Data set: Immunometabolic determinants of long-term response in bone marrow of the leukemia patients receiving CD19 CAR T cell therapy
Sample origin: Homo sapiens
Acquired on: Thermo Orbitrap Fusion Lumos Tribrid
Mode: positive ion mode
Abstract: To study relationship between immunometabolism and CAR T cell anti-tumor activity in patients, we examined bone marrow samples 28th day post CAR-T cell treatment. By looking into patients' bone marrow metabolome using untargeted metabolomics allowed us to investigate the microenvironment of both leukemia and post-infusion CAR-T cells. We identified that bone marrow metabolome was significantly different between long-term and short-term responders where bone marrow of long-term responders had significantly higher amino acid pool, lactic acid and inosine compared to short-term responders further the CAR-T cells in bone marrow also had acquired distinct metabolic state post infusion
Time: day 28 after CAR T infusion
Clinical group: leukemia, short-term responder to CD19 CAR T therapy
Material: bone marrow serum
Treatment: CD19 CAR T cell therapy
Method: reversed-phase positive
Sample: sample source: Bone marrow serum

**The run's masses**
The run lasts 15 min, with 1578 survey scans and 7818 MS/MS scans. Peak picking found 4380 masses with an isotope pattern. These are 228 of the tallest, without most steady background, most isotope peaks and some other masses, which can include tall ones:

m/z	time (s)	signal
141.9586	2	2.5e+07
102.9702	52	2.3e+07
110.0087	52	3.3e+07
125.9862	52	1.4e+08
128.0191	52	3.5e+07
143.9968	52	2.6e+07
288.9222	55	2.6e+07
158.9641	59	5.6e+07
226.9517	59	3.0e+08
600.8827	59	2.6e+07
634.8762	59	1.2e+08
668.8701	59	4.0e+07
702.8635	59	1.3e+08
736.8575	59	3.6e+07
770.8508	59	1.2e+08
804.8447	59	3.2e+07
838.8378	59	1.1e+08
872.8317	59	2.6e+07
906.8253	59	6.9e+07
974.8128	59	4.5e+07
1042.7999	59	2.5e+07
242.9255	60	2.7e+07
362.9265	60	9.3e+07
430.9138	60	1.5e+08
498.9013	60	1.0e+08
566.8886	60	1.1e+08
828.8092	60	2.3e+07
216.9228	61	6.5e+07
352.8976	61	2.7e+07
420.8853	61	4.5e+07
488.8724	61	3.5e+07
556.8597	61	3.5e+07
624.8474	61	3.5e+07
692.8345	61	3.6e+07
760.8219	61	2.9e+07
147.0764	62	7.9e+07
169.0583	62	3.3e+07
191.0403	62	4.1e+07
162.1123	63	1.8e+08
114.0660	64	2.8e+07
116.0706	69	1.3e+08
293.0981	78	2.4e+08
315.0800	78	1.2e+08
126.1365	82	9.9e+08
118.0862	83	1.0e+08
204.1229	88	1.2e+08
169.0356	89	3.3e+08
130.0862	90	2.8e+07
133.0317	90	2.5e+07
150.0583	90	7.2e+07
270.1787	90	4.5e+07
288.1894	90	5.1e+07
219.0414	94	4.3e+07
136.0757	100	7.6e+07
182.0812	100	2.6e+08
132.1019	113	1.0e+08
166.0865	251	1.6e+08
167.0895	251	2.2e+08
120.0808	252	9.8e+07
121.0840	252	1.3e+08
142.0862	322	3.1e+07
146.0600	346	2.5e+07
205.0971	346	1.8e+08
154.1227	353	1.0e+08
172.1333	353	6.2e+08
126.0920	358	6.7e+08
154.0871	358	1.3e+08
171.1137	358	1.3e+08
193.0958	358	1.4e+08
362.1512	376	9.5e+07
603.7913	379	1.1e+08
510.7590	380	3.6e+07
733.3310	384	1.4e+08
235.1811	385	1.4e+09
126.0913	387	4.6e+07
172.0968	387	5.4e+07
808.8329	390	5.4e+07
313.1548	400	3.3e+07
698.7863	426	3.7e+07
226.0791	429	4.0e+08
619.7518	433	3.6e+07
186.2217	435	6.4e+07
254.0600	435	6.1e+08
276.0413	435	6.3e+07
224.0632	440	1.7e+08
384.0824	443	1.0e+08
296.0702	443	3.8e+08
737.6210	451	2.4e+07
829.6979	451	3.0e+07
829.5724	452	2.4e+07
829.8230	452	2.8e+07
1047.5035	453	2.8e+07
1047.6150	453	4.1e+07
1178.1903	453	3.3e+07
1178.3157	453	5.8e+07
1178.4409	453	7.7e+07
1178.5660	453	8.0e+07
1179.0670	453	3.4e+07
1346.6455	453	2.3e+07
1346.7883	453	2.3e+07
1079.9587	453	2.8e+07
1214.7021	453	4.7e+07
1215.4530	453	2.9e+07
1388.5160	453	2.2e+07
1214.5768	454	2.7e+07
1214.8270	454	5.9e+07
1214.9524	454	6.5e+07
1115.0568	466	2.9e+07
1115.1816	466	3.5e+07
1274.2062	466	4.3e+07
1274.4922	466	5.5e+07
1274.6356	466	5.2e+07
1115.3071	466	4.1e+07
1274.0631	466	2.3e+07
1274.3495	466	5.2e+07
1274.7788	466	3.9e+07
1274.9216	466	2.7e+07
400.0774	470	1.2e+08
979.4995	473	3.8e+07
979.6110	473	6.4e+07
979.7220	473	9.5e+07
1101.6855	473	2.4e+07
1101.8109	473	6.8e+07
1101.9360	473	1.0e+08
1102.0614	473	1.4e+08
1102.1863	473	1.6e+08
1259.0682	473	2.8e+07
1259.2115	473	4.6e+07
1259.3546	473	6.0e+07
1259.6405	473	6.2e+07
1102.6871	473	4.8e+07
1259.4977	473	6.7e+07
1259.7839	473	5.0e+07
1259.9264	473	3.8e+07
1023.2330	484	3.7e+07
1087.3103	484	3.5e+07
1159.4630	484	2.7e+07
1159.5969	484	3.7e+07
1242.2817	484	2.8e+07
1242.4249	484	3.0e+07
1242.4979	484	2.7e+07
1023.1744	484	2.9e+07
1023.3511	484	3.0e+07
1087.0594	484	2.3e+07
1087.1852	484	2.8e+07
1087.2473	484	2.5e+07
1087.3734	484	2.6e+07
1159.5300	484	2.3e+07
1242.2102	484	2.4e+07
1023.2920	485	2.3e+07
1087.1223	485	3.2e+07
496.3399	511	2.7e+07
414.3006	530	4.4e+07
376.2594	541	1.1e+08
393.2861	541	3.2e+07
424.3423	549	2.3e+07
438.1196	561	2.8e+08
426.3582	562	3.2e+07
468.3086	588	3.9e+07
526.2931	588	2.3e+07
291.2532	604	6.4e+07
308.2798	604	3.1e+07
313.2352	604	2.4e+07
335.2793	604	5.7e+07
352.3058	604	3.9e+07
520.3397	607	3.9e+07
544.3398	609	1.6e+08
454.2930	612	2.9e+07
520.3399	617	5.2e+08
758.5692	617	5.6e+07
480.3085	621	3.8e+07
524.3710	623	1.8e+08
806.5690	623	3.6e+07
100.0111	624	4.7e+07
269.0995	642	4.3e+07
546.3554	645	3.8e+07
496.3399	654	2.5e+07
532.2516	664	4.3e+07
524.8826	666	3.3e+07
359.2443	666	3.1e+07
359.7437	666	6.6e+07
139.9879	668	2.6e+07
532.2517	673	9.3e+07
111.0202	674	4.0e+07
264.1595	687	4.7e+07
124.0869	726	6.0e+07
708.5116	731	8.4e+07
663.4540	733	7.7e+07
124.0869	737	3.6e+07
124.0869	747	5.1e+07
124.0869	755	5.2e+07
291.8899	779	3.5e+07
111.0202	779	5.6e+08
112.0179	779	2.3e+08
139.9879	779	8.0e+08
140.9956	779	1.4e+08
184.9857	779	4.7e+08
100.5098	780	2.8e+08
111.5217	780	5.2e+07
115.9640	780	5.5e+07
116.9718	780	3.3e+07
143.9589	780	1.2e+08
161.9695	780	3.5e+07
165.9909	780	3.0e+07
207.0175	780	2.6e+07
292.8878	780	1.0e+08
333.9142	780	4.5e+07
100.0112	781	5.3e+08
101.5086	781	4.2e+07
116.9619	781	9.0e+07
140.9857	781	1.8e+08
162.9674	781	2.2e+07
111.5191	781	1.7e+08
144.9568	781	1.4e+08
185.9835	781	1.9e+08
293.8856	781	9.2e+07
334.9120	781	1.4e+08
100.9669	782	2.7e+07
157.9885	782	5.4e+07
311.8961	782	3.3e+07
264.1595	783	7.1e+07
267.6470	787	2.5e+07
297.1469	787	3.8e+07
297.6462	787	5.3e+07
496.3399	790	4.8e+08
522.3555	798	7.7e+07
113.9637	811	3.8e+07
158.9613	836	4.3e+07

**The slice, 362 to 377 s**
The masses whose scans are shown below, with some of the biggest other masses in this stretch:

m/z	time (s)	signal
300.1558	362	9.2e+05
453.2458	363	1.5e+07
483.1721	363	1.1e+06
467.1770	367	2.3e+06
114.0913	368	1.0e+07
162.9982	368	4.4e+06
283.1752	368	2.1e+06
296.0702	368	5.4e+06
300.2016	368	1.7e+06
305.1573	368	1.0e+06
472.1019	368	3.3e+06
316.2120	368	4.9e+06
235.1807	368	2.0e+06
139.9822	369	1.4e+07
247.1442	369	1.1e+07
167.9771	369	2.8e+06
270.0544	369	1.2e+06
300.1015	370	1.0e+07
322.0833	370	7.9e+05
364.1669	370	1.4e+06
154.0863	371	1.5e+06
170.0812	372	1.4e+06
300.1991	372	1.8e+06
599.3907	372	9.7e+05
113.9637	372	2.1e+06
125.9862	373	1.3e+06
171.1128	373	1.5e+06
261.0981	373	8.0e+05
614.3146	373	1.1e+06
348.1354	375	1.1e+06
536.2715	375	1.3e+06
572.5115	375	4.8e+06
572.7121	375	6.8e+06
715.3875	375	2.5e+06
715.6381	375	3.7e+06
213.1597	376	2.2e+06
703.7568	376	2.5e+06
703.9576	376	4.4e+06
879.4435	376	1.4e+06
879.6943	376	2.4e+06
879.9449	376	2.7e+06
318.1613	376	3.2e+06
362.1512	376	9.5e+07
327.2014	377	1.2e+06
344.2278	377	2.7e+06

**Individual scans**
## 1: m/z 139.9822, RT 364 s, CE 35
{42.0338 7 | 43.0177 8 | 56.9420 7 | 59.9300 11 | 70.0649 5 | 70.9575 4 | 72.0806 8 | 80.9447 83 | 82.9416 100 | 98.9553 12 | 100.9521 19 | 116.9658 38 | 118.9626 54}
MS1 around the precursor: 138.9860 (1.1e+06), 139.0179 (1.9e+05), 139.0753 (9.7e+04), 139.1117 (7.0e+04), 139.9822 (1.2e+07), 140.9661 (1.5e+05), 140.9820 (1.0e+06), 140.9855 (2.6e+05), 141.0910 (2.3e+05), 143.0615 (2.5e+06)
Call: Reads as inorganic or metal-containing ion.

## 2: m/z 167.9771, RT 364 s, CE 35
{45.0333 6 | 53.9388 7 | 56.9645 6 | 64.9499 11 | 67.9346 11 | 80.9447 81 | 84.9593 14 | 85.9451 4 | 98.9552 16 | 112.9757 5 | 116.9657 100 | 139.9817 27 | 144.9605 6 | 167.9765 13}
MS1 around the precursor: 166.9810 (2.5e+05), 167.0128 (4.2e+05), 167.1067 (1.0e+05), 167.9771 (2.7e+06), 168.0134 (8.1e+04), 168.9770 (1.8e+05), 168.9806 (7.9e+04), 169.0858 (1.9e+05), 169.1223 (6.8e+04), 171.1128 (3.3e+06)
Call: Reads as inorganic or metal-containing ion.

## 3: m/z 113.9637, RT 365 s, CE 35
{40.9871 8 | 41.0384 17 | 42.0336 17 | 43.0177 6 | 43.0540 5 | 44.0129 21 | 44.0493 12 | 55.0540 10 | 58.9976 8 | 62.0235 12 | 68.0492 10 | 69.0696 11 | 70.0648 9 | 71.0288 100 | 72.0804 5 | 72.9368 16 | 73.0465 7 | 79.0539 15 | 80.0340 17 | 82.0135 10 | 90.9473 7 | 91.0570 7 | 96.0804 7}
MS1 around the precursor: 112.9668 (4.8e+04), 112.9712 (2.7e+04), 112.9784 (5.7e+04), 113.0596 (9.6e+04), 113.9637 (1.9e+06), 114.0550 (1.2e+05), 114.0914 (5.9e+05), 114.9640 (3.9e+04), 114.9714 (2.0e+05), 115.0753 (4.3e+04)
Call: No annotation.

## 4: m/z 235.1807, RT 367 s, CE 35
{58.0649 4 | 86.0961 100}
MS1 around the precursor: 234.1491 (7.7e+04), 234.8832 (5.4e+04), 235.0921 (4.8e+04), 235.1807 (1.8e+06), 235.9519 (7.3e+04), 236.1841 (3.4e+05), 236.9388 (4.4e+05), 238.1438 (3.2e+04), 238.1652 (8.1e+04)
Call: C14H23N2O+; most likely C14H22N2O as [M+H]+. No structure assigned.
Peak assignments:
- 58.0649: C3H8N+
- 86.0961: C5H12N+

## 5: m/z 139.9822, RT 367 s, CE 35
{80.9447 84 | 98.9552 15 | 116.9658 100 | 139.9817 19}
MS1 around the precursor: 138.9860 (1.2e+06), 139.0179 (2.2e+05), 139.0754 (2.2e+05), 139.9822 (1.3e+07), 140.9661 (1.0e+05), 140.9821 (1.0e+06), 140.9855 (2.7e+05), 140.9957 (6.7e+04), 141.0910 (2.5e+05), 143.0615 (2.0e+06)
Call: Reads as inorganic or metal-containing ion.

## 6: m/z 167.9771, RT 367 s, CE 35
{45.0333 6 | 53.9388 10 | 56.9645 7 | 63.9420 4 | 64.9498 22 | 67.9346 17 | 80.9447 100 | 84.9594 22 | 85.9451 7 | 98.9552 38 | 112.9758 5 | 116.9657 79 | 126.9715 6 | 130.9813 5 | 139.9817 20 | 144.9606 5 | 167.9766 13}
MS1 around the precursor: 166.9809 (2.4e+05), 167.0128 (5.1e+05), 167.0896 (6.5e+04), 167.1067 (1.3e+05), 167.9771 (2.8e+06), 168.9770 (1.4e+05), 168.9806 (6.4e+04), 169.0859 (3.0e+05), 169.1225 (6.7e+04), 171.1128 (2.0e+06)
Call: Reads as inorganic or metal-containing ion.

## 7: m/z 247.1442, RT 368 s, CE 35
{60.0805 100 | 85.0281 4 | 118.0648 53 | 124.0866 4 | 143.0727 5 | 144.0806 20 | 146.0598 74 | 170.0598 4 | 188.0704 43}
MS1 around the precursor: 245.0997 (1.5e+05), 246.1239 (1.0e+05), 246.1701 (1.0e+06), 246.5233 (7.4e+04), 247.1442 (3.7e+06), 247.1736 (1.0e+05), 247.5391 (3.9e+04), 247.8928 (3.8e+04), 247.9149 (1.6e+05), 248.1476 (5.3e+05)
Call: C14H18N2O2, seen as [M+H]+. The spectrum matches Hypaphorine, c1(CC(C(=O)[O-])[N+](C)(C)C)c[nH]c2ccccc12 (MSI level 2). (Organic acids and derivatives / Carboxylic acids and derivatives).
Peak assignments:
- 60.0805: C3H10N+ protonated trimethylamine
- 118.0648: C8H8N+ from *c1c[nH]c2ccccc12
- 144.0806: C10H10N+
- 146.0598: C9H8NO+
- 170.0598: C11H8NO+
- 188.0704: C11H10NO2+ (loss of C3H9N)

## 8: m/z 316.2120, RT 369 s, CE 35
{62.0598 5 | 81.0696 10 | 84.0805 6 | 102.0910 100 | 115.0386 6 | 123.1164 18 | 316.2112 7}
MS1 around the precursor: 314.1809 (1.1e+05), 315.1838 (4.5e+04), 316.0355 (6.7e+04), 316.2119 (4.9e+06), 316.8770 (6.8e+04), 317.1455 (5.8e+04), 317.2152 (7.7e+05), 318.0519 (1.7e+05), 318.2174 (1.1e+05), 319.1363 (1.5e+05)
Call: C16H30NO5+; most likely C16H29NO5 as [M+H]+. No structure assigned. Likely class: Fatty Acyls.
Peak assignments:
- 62.0598: C2H8NO+
- 81.0696: C6H9+
- 84.0805: C5H10N+
- 102.0910: C5H12NO+
- 115.0386: C5H7O3+
- 123.1164: C9H15+
- 316.2112: C16H30NO5+ precursor
Structure candidates for C16H29NO5 [M+H]+, most likely first:
- COC(=O)CCC(=O)OCCN1C(C)(C)CC(O)CC1(C)C, p=0.06
- CC1(C)CC(OC(=O)CCCC(=O)O)CC(C)(C)N1CCO (in silico), p=0.03
- COC(=O)CCC(=O)OC1CC(C)(C)N(CCO)C(C)(C)C1 (in silico), p=0.03
- other, p=0.88

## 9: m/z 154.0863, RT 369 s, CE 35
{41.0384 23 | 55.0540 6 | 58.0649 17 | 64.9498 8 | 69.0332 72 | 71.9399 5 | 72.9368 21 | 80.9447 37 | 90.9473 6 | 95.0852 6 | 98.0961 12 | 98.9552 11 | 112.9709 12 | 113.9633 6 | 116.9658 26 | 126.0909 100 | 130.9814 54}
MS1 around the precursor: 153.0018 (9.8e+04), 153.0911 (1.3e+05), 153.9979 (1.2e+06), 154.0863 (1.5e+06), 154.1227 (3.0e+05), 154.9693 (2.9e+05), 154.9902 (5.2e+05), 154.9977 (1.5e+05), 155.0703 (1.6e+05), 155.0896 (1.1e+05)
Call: Ion formula C8H12NO2+; adduct and structure open. Likely class: Carboxylic acids and derivatives.
Peak assignments:
- 41.0384: C3H5+
- 55.0540: C4H7+ (loss of C4H5NO2)
- 58.0649: C3H8N+ (loss of C5H4O2)
- 69.0332: C4H5O+ (loss of C4H7NO)
- 95.0852: C7H11+ (loss of CHNO2)
- 98.0961: C6H12N+ (loss of C2O2)
- 126.0909: C7H12NO+ (loss of CO)

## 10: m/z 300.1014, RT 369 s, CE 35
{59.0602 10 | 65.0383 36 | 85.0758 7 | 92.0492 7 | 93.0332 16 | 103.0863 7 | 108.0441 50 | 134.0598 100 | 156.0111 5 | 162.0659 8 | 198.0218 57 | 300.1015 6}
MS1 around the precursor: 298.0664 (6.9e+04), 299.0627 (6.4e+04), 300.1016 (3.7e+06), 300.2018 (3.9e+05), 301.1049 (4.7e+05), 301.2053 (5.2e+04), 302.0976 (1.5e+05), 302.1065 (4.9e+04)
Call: C12H18N3O4S+; most likely C12H17N3O4S as [M+H]+. No structure assigned. Likely class: Benzene and substituted derivatives.
Peak assignments:
- 59.0602: C2H7N2+
- 65.0383: C5H5+
- 85.0758: C4H9N2+
- 92.0492: C6H6N+
- 93.0332: C6H5O+
- 103.0863: C4H11N2O+
- 108.0441: C6H6NO+
- 134.0598: C8H8NO+
- 156.0111: C6H6NO2S+
- 162.0659: C8H8N3O+
- 198.0218: C8H8NO3S+
- 300.1015: C12H18N3O4S+ precursor

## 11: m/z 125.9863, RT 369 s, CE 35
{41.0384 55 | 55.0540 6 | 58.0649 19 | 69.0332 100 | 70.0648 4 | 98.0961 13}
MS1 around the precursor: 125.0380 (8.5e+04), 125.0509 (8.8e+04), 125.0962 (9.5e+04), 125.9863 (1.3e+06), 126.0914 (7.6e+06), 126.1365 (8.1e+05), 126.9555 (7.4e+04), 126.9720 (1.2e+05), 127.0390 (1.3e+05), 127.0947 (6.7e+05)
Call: Not annotated. The spectrum may be mixed.

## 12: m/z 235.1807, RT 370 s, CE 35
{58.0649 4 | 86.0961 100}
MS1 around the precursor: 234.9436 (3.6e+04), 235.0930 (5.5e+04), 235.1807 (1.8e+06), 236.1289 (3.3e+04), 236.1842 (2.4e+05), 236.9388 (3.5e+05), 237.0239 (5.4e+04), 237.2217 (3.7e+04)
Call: C14H23N2O+; most likely C14H22N2O as [M+H]+. No structure assigned.
Peak assignments:
- 58.0649: C3H8N+
- 86.0961: C5H12N+

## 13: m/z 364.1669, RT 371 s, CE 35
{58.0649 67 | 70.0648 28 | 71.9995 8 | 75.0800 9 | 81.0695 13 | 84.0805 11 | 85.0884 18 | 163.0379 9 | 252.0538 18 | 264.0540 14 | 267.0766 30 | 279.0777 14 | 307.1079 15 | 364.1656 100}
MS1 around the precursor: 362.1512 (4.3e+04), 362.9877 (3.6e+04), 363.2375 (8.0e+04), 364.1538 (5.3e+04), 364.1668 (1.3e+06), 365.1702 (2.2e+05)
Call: Tentative formulas, best first: C19H27NO4P+, score 0.80. If right, neutral C19H26NO4P, [M+H]+. Under C19H27NO4P+: assigned product ions: 307.1079 C16H20O4P+, 279.0777 C14H16O4P+, 267.0766 C13H16O4P+, 84.0805 C5H10N+, 81.0695 C6H9+, 75.0800 C4H11O+, 70.0648 C4H8N+, 58.0649 C3H8N+.

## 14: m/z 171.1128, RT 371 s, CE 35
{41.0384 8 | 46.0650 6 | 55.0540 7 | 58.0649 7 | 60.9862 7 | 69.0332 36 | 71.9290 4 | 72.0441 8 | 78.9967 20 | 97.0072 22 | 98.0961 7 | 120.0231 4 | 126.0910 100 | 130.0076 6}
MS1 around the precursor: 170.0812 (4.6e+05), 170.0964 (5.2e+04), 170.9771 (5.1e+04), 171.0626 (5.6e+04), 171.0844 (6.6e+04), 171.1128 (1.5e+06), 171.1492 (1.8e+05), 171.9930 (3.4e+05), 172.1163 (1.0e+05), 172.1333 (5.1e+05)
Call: Tentative: Levetiracetam (C8H14N2O2, [M+H]+), CCC(C(N)=O)N1CCCC1=O, or a close isomer. (Organic acids and derivatives / Carboxylic acids and derivatives).
Peak assignments:
- 41.0384: C3H5+
- 55.0540: C4H7+
- 58.0649: C3H8N+
- 69.0332: C4H5O+
- 98.0961: C6H12N+ (loss of C2H3NO2)
- 126.0910: C7H12NO+ (loss of CH3NO)

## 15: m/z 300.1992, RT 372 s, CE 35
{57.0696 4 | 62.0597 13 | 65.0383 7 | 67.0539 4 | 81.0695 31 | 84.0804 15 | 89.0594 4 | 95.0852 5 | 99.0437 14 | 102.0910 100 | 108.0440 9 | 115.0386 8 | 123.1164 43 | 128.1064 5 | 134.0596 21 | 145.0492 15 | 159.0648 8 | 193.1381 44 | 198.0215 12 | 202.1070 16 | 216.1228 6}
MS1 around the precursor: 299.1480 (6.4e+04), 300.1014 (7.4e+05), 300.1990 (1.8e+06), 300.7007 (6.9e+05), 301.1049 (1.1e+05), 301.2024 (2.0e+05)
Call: Unknown.

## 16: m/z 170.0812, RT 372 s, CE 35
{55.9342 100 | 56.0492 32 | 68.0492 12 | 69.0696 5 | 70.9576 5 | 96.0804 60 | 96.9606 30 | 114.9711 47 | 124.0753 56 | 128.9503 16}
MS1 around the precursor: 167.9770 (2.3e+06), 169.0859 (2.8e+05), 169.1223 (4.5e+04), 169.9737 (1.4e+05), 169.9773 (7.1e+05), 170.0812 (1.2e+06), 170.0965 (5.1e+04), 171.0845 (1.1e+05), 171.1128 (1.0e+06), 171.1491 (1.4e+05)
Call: Best ion formula, uncertain: C8H12NO3+. Some main peaks are unassigned, so the spectrum may be mixed.

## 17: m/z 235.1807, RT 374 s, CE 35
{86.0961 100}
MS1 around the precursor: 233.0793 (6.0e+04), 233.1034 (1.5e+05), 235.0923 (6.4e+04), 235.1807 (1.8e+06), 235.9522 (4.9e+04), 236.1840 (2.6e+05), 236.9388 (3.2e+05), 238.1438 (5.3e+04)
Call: C14H23N2O+; most likely C14H22N2O as [M+H]+. No structure assigned.
Peak assignments:
- 86.0961: C5H12N+

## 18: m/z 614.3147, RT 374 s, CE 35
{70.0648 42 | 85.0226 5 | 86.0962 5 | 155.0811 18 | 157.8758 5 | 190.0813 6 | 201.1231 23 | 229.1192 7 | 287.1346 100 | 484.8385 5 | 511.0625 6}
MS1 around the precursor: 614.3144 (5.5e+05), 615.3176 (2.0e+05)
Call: C26H44N7O10+; most likely C26H43N7O10 as [M+H]+. No structure assigned. Likely class: Carboxylic acids and derivatives.
Peak assignments:
- 70.0648: C4H8N+
- 86.0962: C5H12N+
- 155.0811: C7H11N2O2+
- 190.0813: C6H12N3O4+
- 201.1231: C9H17N2O3+
- 229.1192: C11H13N6+
- 287.1346: C11H19N4O5+

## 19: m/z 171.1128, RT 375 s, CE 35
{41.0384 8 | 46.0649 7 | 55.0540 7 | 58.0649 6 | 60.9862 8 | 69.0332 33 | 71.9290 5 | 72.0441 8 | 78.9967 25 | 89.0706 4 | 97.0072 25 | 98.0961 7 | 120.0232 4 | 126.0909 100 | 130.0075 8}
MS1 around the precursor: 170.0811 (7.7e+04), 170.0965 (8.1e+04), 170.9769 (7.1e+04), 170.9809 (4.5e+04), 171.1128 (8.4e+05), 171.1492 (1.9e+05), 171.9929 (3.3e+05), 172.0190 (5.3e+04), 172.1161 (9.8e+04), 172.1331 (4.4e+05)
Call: Level 3: C8H14N2O2 | [M+H]+ | Levetiracetam or isomer | CCC(C(N)=O)N1CCCC1=O. Compound class: Organic acids and derivatives > Carboxylic acids and derivatives.
Peak assignments:
- 41.0384: C3H5+
- 55.0540: C4H7+
- 58.0649: C3H8N+
- 69.0332: C4H5O+
- 98.0961: C6H12N+ (loss of C2H3NO2)
- 126.0909: C7H12NO+ (loss of CH3NO)

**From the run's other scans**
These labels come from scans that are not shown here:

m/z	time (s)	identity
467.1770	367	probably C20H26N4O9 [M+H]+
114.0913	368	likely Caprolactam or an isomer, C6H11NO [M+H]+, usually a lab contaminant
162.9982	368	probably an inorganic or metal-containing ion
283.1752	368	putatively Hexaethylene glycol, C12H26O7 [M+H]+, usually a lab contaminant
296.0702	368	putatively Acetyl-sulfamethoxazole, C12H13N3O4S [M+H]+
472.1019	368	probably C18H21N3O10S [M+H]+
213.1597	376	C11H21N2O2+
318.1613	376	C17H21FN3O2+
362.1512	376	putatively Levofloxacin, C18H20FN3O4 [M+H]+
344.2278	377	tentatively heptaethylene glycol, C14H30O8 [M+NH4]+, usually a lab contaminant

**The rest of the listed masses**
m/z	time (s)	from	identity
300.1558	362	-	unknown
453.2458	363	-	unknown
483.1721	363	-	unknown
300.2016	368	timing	probably [M+NH4]+ of the molecule that gives 283.1752 (putatively Hexaethylene glycol), usually a lab contaminant
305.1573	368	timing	probably [M+Na]+ of the molecule that gives 283.1752 (putatively Hexaethylene glycol), usually a lab contaminant
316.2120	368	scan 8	probably C16H29NO5 [M+H]+
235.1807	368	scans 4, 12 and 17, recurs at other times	probably C14H22N2O [M+H]+ (perhaps background, or a peak's tail)
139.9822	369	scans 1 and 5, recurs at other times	probably an inorganic or metal-containing ion (perhaps background, or a peak's tail)
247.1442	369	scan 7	putatively Hypaphorine, C14H18N2O2 [M+H]+
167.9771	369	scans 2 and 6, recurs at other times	probably an inorganic or metal-containing ion (perhaps background, or a peak's tail)
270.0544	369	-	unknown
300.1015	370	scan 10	probably C12H17N3O4S [M+H]+
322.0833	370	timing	probably [M+Na]+ of the molecule that gives 300.1015 (C12H17N3O4S)
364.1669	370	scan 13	unknown
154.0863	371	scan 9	C8H12NO2+
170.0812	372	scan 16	tentatively C8H12NO3+ (the spectrum may be mixed)
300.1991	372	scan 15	unknown
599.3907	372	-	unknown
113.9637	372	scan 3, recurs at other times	unknown (perhaps background, or a peak's tail)
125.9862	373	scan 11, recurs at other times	unknown (perhaps background, or a peak's tail)
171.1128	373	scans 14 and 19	tentatively Levetiracetam or an isomer, C8H14N2O2 [M+H]+
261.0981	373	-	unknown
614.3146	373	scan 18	probably C26H43N7O10 [M+H]+
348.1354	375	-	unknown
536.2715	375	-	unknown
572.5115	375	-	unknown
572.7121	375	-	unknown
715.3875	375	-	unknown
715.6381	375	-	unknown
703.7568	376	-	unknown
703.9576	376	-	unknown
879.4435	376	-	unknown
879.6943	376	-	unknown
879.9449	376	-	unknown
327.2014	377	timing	probably [M+H]+ of the molecule that gives 344.2278 (tentatively heptaethylene glycol), usually a lab contaminant

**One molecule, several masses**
- At 368 s, 3 masses probably come from one molecule, putatively Hexaethylene glycol (C12H26O7), usually a lab contaminant: 283.1752 [M+H]+, 305.1573 [M+Na]+ and 300.2016 [M+NH4]+.
- At 370 s, 2 masses probably come from one molecule, C12H17N3O4S: 300.1015 [M+H]+ and 322.0833 [M+Na]+.
- At 377 s, 2 masses probably come from one molecule, tentatively heptaethylene glycol (C14H30O8), usually a lab contaminant: 344.2278 [M+NH4]+ and 327.2014 [M+H]+.